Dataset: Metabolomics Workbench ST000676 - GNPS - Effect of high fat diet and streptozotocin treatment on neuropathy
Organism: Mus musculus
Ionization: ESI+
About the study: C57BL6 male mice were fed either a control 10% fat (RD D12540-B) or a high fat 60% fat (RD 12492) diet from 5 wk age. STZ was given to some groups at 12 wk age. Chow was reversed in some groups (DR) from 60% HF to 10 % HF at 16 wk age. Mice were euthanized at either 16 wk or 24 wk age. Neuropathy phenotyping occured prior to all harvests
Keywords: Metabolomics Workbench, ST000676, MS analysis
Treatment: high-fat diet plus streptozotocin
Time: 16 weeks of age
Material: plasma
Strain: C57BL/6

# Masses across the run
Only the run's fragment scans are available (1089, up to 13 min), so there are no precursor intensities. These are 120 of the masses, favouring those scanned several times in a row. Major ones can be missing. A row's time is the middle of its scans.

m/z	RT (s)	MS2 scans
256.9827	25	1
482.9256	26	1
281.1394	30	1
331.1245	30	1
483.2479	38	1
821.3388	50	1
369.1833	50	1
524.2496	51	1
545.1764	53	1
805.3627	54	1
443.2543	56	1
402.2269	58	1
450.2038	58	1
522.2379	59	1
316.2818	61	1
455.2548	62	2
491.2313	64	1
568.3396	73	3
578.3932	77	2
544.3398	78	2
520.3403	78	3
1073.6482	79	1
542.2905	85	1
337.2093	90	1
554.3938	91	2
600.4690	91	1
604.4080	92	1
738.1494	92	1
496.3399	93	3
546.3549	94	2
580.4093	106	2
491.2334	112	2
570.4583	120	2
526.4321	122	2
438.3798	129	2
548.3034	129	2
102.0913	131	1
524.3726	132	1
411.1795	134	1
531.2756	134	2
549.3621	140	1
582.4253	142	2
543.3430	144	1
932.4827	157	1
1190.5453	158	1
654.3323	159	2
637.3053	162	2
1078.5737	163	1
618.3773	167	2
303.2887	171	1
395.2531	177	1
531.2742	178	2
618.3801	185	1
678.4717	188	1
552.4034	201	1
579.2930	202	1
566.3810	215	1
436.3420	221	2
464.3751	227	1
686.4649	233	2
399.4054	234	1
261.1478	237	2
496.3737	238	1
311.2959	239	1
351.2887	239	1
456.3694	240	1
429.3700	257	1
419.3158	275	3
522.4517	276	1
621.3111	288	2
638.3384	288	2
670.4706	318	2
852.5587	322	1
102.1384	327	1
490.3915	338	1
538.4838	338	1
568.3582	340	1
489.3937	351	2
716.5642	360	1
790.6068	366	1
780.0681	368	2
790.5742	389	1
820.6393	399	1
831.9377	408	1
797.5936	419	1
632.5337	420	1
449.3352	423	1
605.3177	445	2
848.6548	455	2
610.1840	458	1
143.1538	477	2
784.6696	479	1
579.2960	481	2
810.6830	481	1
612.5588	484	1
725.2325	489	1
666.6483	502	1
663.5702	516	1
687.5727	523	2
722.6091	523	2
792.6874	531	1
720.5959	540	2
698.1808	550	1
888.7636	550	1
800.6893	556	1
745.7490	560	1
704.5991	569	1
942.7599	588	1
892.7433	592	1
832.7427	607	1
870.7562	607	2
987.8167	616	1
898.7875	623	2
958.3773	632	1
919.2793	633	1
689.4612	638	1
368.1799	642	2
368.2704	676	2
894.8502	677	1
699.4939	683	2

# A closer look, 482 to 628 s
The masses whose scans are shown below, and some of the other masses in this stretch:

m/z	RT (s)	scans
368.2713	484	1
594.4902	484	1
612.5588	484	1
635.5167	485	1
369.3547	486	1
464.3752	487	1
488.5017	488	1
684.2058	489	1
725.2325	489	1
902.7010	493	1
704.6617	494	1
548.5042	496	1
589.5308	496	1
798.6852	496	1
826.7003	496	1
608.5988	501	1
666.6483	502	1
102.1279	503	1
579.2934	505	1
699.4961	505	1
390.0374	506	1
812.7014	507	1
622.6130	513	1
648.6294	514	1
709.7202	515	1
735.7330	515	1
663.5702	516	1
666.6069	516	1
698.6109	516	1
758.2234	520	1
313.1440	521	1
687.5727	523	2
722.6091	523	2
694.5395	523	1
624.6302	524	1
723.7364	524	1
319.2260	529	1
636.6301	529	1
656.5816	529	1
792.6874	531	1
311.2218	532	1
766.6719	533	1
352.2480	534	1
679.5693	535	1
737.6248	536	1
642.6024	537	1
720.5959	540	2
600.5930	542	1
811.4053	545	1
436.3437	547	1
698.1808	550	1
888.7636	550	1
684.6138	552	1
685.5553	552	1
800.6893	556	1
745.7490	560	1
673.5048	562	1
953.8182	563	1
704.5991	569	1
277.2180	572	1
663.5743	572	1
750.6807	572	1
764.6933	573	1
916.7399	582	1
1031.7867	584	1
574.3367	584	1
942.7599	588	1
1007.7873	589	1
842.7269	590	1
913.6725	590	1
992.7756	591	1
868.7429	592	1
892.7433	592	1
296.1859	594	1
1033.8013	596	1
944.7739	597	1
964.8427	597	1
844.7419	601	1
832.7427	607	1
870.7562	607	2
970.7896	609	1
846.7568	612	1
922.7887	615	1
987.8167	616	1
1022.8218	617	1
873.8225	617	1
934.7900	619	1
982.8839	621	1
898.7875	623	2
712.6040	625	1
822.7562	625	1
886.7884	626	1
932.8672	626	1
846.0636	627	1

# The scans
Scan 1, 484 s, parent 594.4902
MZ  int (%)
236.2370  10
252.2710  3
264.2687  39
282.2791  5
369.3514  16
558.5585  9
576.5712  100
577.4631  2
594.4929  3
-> Best ion formula, uncertain: C39H64NO3+. This ion alone may not settle the call. Some main peaks are unassigned, so the spectrum may be mixed.

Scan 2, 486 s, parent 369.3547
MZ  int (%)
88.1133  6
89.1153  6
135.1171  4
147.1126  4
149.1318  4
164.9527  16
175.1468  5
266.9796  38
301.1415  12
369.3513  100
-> Best ion formula, uncertain: C27H45+. This scan alone may not settle the call.

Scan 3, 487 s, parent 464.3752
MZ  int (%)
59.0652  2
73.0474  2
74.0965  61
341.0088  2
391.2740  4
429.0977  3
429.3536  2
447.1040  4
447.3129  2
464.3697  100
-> Best ion formula, uncertain: C28H50NO4+. (p = 0.76). Class: Steroids and steroid derivatives.
Peaks:
  464.3697 precursor
  74.0965 C4H12N+

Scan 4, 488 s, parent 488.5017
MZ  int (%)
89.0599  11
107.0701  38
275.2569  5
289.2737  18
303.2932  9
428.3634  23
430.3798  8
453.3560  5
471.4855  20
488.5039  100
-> By mass alone: 107.0701 C4H11O3+, 89.0599 C4H9O2+. No formula scored well. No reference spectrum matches.

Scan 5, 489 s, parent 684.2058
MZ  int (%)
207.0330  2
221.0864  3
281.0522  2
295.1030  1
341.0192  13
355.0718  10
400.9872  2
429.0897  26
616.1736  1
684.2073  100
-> Reads as siloxane background ion. (p = 0.95)

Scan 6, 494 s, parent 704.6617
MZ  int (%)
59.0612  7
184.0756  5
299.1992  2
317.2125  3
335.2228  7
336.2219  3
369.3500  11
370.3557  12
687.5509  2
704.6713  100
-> By mass alone: 59.0612 C2H7N2+. No formula scored well. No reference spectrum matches.

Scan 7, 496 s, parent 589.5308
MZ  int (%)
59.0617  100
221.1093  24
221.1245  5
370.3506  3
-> Ion formula C37H69N2O3+; adduct and structure open. This ion alone may not settle the call.

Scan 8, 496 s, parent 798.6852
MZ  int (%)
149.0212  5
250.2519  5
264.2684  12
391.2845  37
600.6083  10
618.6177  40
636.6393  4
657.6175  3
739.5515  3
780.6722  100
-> Likely formula C47H91NO8 ([M+H]+, ion C47H92NO8+). (p = 0.97).
Peaks:
  780.6722 C47H90NO7+ (H2O lost)
  618.6177 C41H80NO2+
  600.6083 C41H78NO+
  391.2845 C24H39O4+
  264.2684 C18H34N+
  250.2519 C17H32N+

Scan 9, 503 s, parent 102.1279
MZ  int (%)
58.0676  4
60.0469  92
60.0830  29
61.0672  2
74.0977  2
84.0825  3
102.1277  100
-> Best ion formula, uncertain: C6H16N+.

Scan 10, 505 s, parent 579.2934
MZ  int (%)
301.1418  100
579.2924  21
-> Best ion formula, uncertain: C32H44NaO8+. This scan alone may not settle the call. (p = 0.85)

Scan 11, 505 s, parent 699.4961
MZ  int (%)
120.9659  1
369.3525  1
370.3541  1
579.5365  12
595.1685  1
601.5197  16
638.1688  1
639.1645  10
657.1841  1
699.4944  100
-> Likely formula C37H73O8P ([M+Na]+, ion C37H73NaO8P+). (p = 0.80). Class: Glycerophospholipids.
Peaks:
  699.4944 precursor
  601.5197 C37H70NaO4+ (H3PO4 lost)
  579.5365 C35H72NaO4+
  369.3525 C27H45+

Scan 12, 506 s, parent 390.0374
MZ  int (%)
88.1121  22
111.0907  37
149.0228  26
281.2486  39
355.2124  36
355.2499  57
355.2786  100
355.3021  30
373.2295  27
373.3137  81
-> By mass alone: 88.1121 C5H14N+. No formula scored well. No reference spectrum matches.

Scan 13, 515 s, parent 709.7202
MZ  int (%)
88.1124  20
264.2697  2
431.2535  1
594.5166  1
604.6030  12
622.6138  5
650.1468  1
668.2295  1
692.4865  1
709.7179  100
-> By mass alone: 88.1124 C5H14N+. Ranked ion formulas (unconfirmed): C45H93N2O3+ 0.22. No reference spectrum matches.

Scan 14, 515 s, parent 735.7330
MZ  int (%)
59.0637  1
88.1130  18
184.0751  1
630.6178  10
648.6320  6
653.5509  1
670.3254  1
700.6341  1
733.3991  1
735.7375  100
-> By mass alone: 88.1130 C5H14N+. Ranked ion formulas (unconfirmed): C47H95N2O3+ 0.21. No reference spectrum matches.

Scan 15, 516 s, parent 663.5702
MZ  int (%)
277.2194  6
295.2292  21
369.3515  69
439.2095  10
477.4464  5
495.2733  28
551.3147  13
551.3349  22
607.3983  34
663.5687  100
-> Ion formula C45H75O3+; adduct and structure open. This scan alone may not settle the call.

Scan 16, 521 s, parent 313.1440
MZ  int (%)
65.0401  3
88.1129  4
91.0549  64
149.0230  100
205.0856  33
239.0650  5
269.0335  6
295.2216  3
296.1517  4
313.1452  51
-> Likely Benzyl butyl phthalate, CCCCOC(=O)c1ccccc1C(=O)OCc1ccccc1 or a close isomer (C19H20O4, [M+H]+). (p = 0.80). Class: Benzene and substituted derivatives. This scan alone may not settle the call.
Peaks:
  313.1452 precursor
  205.0856 C12H13O3+
  149.0230 C8H5O3+
  91.0549 C7H7+

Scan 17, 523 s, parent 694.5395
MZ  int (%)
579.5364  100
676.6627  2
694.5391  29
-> Best ion formula, uncertain: C37H77NO8P+. This ion alone may not settle the call.

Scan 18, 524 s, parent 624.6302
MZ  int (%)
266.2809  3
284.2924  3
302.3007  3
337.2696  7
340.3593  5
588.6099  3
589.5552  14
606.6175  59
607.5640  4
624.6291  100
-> Mass differences fit H2O to 606.6175. Ranked ion formulas (unconfirmed): C40H82NO3+ 0.95. The first would be C40H81NO3 as [M+H]+. If C40H82NO3+: fragments: 606.6175 C40H80NO2+, 588.6099 C40H78NO+, 340.3593 C22H46NO+, 284.2924 C18H38NO+. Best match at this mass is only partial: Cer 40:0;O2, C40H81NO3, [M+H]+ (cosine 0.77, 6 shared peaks).

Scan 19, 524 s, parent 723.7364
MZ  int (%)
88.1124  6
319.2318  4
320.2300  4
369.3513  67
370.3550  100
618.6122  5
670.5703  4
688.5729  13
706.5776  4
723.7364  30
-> Ranked ion formulas (unconfirmed): C46H95N2O3+ 0.60. The first would be C46H94N2O3 as [M+H]+. If C46H95N2O3+: peaks explained: 369.3513 C27H45+, 88.1124 C5H14N+. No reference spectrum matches.

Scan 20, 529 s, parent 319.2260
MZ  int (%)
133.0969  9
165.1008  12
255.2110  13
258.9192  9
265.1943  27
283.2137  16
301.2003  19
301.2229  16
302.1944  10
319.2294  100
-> Best ion formula, uncertain: C20H31O3+. This scan alone may not settle the call.

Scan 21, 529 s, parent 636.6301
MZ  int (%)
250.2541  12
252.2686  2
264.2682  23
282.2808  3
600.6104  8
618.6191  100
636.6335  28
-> Tentatively the lipid Cer 41:1;O2 (C41H81NO3, [M+H]+). (p = 0.55).
Peaks:
  636.6335 precursor
  618.6191 C41H80NO2+ (H2O lost)
  600.6104 C41H78NO+ (2 H2O lost)
  264.2682 C18H34N+
  250.2541 C17H32N+

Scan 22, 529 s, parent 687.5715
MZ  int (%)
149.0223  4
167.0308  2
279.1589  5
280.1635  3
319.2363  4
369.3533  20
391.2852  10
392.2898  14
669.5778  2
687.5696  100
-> Best ion formula, uncertain: C42H80KO4+. This ion alone may not settle the call.

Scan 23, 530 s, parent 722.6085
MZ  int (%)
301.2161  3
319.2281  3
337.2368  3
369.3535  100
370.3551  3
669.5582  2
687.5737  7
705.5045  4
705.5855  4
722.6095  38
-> [M+NH4]+ of CE 20:4;O2, C47H76O4. (p = 0.93).
Peaks:
  722.6095 precursor
  705.5855 C47H77O4+ (NH3 lost)
  687.5737 C47H75O3+ (H2O + NH3 lost)
  369.3535 C27H45+

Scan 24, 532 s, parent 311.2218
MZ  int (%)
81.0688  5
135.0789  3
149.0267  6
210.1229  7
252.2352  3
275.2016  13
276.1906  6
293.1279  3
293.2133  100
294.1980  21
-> Likely formula C18H30O4 ([M+H]+, ion C18H31O4+). (p = 0.91).
Peaks:
  293.2133 C18H29O3+ (H2O lost)
  275.2016 C18H27O2+ (2 H2O lost)
  81.0688 C6H9+

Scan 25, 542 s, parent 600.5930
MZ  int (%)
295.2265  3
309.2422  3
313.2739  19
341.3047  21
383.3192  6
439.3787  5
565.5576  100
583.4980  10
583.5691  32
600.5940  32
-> Likely formula C37H74O4 ([M+NH4]+, ion C37H78NO4+). (p = 0.98). Class: Glycerolipids.
Peaks:
  600.5940 precursor
  583.5691 C37H75O4+ (NH3 lost)
  565.5576 C37H73O3+ (H2O + NH3 lost)
  313.2739 C19H37O3+

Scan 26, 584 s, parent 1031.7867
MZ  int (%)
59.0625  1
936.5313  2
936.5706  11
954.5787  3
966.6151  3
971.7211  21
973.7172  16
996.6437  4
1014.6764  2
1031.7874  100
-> Best ion formula, uncertain: C67H103N2O6+. This ion alone may not settle the call. (p = 0.84).
Peaks:
  1031.7874 precursor
  971.7211 C64H95N2O5+ (C3H8O lost)

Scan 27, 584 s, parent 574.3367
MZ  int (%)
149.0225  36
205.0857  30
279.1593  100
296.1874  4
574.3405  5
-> Best ion formula, uncertain: C32H48NO8+. This ion alone may not settle the call. (p = 0.68).
Peaks:
  574.3405 precursor
  296.1874 C16H26NO4+
  279.1593 C16H23O4+
  205.0857 C12H13O3+
  149.0225 C8H5O3+

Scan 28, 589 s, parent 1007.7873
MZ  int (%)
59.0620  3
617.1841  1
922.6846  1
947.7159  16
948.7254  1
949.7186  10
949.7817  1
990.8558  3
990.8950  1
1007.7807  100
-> Ion formula C65H103N2O6+; adduct and structure open. This ion alone may not settle the call. (p = 0.92).
Peaks:
  1007.7807 precursor
  949.7817 C63H101N2O4+ (C2H2O2 lost)
  922.6846 C60H92NO6+ (C5H11N lost)

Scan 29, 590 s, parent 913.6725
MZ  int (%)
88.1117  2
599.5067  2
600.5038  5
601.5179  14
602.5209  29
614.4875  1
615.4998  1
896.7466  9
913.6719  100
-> Best ion formula, uncertain: C57H94KO6+.
Peaks:
  913.6719 precursor
  601.5179 C39H69O4+
  599.5067 C39H67O4+

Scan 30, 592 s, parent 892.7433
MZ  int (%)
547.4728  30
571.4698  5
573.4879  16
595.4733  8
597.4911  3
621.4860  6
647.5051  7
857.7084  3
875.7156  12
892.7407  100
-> Lipid: TG 54:8 (C57H94O6, [M+NH4]+).
Peaks:
  892.7407 precursor
  875.7156 C57H95O6+ (NH3 lost)
  647.5051 C43H67O4+
  621.4860 C41H65O4+
  597.4911 C39H65O4+
  595.4733 C39H63O4+
  573.4879 C37H65O4+
  571.4698 C37H63O4+
  547.4728 C35H63O4+

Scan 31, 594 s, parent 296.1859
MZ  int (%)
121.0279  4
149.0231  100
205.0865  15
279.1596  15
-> Likely Dibutyl phthalate, CCCCOC(=O)c1ccccc1C(=O)OCCCC or a close isomer (C16H22O4, [M+NH4]+). (p = 0.90). Class: Benzene and substituted derivatives.
Structure candidates for C16H22O4 [M+NH4]+, most likely first:
  0.45 Dibutyl phthalate, CCCCOC(=O)c1ccccc1C(=O)OCCCC
  0.03 Diisobutyl phthalate, CC(C)COC(=O)c1ccccc1C(=O)OCC(C)C
  0.52 other
Peaks:
  279.1596 C16H23O4+ (NH3 lost)
  149.0231 C8H5O3+
  121.0279 C7H5O2+

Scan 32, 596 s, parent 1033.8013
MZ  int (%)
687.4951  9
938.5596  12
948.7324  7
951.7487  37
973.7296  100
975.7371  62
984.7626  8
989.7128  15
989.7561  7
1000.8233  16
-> Best ion formula, uncertain: C67H105N2O6+. This ion alone may not settle the call. (p = 0.62).
Peaks:
  989.7561 C66H101O6+ (CH4N2 lost)
  975.7371 C65H99O6+ (C2H6N2 lost)
  973.7296 C65H97O6+ (C2H8N2 lost)
  687.4951 C45H67O5+

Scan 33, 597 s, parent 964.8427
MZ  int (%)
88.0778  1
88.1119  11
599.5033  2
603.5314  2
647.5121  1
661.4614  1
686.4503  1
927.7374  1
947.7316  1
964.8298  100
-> Best ion formula, uncertain: C62H110NO6+. (p = 0.84). Class: Glycerolipids. This scan alone may not settle the call.
Peaks:
  964.8298 precursor
  603.5314 C39H71O4+
  599.5033 C39H67O4+

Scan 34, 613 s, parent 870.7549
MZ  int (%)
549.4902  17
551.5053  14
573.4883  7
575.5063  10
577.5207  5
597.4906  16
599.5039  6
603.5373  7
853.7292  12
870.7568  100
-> Ion formula C55H100NO6+; adduct and structure open. (p = 0.99). Class: Glycerolipids.
Peaks:
  870.7568 precursor
  853.7292 C55H97O6+ (NH3 lost)
  603.5373 C39H71O4+
  599.5039 C39H67O4+
  597.4906 C39H65O4+
  577.5207 C37H69O4+
  575.5063 C37H67O4+
  573.4883 C37H65O4+
  551.5053 C35H67O4+

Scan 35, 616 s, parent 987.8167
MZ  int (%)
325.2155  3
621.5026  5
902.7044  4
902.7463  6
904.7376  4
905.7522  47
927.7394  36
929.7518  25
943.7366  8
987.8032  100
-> Best ion formula, uncertain: C56H112N2O9P+. This scan alone may not settle the call.

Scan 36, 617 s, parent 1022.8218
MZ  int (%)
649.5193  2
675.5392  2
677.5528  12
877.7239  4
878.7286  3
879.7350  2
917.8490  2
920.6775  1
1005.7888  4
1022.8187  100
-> Likely formula C67H104O6 ([M+NH4]+, ion C67H108NO6+). (p = 0.86). Class: Glycerolipids.
Peaks:
  1022.8187 precursor
  1005.7888 C67H105O6+ (NH3 lost)
  879.7350 C64H95O+
  677.5528 C45H73O4+
  675.5392 C45H71O4+
  649.5193 C43H69O4+

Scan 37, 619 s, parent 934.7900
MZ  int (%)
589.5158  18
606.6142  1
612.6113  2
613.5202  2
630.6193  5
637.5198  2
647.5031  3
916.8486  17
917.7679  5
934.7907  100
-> Ion formula C60H104NO6+; adduct and structure open. (p = 0.99). Class: Glycerolipids.
Peaks:
  934.7907 precursor
  647.5031 C43H67O4+
  637.5198 C42H69O4+
  630.6193 C42H80NO2+
  613.5202 C40H69O4+
  612.6113 C42H78NO+
  606.6142 C40H80NO2+
  589.5158 C38H69O4+

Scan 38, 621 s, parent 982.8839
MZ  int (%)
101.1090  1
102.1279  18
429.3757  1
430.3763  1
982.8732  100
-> Best ion formula, uncertain: C63H116NO6+. (p = 0.73) Class: Glycerolipids.

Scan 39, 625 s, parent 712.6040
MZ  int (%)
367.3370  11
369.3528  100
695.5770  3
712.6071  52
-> Tentatively the lipid CE 22:7 (C49H74O2, [M+NH4]+). (p = 0.65).
Peaks:
  712.6071 precursor
  369.3528 C27H45+
  367.3370 C27H43+

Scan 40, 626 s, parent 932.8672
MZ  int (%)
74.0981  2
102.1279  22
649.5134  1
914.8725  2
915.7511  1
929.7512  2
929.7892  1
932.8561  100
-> Best ion formula, uncertain: C59H114NO6+. This scan alone may not settle the call. (p = 0.73)

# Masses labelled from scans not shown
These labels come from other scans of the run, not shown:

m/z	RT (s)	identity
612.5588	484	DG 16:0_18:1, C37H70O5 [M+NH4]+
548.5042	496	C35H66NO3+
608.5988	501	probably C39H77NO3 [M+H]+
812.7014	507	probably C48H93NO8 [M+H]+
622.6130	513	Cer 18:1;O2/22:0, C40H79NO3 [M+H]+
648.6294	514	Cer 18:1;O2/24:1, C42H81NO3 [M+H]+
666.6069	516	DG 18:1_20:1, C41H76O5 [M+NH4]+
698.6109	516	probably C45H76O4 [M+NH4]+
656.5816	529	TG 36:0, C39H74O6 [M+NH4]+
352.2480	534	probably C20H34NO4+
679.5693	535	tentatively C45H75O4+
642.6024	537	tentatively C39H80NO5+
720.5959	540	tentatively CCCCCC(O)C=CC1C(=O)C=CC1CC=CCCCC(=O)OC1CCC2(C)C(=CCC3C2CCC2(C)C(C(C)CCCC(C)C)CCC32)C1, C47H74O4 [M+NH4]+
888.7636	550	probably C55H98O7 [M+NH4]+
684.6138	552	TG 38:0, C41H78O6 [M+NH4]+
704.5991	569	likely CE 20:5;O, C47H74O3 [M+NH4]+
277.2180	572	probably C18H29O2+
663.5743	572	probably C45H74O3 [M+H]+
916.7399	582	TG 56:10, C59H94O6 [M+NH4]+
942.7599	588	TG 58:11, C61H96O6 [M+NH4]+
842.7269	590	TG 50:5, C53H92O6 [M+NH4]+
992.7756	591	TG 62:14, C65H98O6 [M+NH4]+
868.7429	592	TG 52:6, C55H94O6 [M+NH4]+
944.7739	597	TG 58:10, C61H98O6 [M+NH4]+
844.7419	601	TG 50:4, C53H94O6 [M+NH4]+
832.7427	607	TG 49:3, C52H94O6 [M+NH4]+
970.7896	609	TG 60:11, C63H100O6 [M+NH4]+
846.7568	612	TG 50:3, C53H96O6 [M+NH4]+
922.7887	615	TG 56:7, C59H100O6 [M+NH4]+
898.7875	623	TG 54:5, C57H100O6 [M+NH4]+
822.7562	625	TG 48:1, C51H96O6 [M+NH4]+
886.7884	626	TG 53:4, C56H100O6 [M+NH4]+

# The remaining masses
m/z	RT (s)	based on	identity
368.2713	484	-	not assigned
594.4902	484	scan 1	tentatively C39H64NO3+ (the spectrum may be mixed)
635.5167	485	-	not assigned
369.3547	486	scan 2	tentatively C27H45+
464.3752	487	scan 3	tentatively C28H50NO4+
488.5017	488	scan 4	not assigned
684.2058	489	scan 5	probably a siloxane background ion
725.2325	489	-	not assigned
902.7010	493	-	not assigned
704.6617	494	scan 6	not assigned
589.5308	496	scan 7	probably C37H69N2O3+
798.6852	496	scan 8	probably C47H91NO8 [M+H]+
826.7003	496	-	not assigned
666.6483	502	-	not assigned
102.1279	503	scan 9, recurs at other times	tentatively C6H16N+ (perhaps background, or a peak's tail)
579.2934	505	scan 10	tentatively C32H44NaO8+
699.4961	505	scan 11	probably C37H73O8P [M+Na]+
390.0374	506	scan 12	not assigned
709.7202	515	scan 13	not assigned
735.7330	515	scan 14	not assigned
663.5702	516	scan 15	probably C45H75O3+
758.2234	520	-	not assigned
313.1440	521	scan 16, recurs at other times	likely Benzyl butyl phthalate or an isomer, C19H20O4 [M+H]+, usually a lab contaminant (perhaps background, or a peak's tail)
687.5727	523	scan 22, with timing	tentatively C42H80KO4+, though it may just be [M+H-H2O]+ of the molecule that gives 722.6091 (CE 20:4;O2)
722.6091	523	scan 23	CE 20:4;O2, C47H76O4 [M+NH4]+
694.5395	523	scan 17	tentatively C37H77NO8P+
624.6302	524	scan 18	not assigned
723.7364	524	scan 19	not assigned
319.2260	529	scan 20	tentatively C20H31O3+
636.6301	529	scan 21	tentatively Cer 41:1;O2, C41H81NO3 [M+H]+
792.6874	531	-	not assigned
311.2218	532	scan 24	probably C18H30O4 [M+H]+
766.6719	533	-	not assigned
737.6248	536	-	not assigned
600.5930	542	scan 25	probably C37H74O4 [M+NH4]+
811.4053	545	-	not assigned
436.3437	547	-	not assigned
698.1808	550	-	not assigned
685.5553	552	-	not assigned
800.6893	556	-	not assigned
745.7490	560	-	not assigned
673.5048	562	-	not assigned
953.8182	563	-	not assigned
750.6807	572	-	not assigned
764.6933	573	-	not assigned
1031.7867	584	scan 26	tentatively C67H103N2O6+
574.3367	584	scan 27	tentatively C32H48NO8+
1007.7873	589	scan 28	probably C65H103N2O6+
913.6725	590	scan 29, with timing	probably [M+K]+ of the molecule that gives 892.7433 (TG 54:8)
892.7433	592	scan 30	TG 54:8, C57H94O6 [M+NH4]+
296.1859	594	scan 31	likely Dibutyl phthalate or an isomer, C16H22O4 [M+NH4]+, usually a lab contaminant
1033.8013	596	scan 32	tentatively C67H105N2O6+
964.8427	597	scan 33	tentatively C62H110NO6+
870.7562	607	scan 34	C55H100NO6+
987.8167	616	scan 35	tentatively C56H112N2O9P+
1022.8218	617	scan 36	probably C67H104O6 [M+NH4]+
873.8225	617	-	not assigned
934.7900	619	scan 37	C60H104NO6+
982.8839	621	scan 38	tentatively C63H116NO6+
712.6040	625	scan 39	tentatively CE 22:7, C49H74O2 [M+NH4]+
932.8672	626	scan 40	tentatively C59H114NO6+
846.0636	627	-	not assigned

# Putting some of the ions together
- At 592 s, 2 masses probably come from one molecule, TG 54:8 (C57H94O6): 892.7433 [M+NH4]+ and 913.6725 [M+K]+.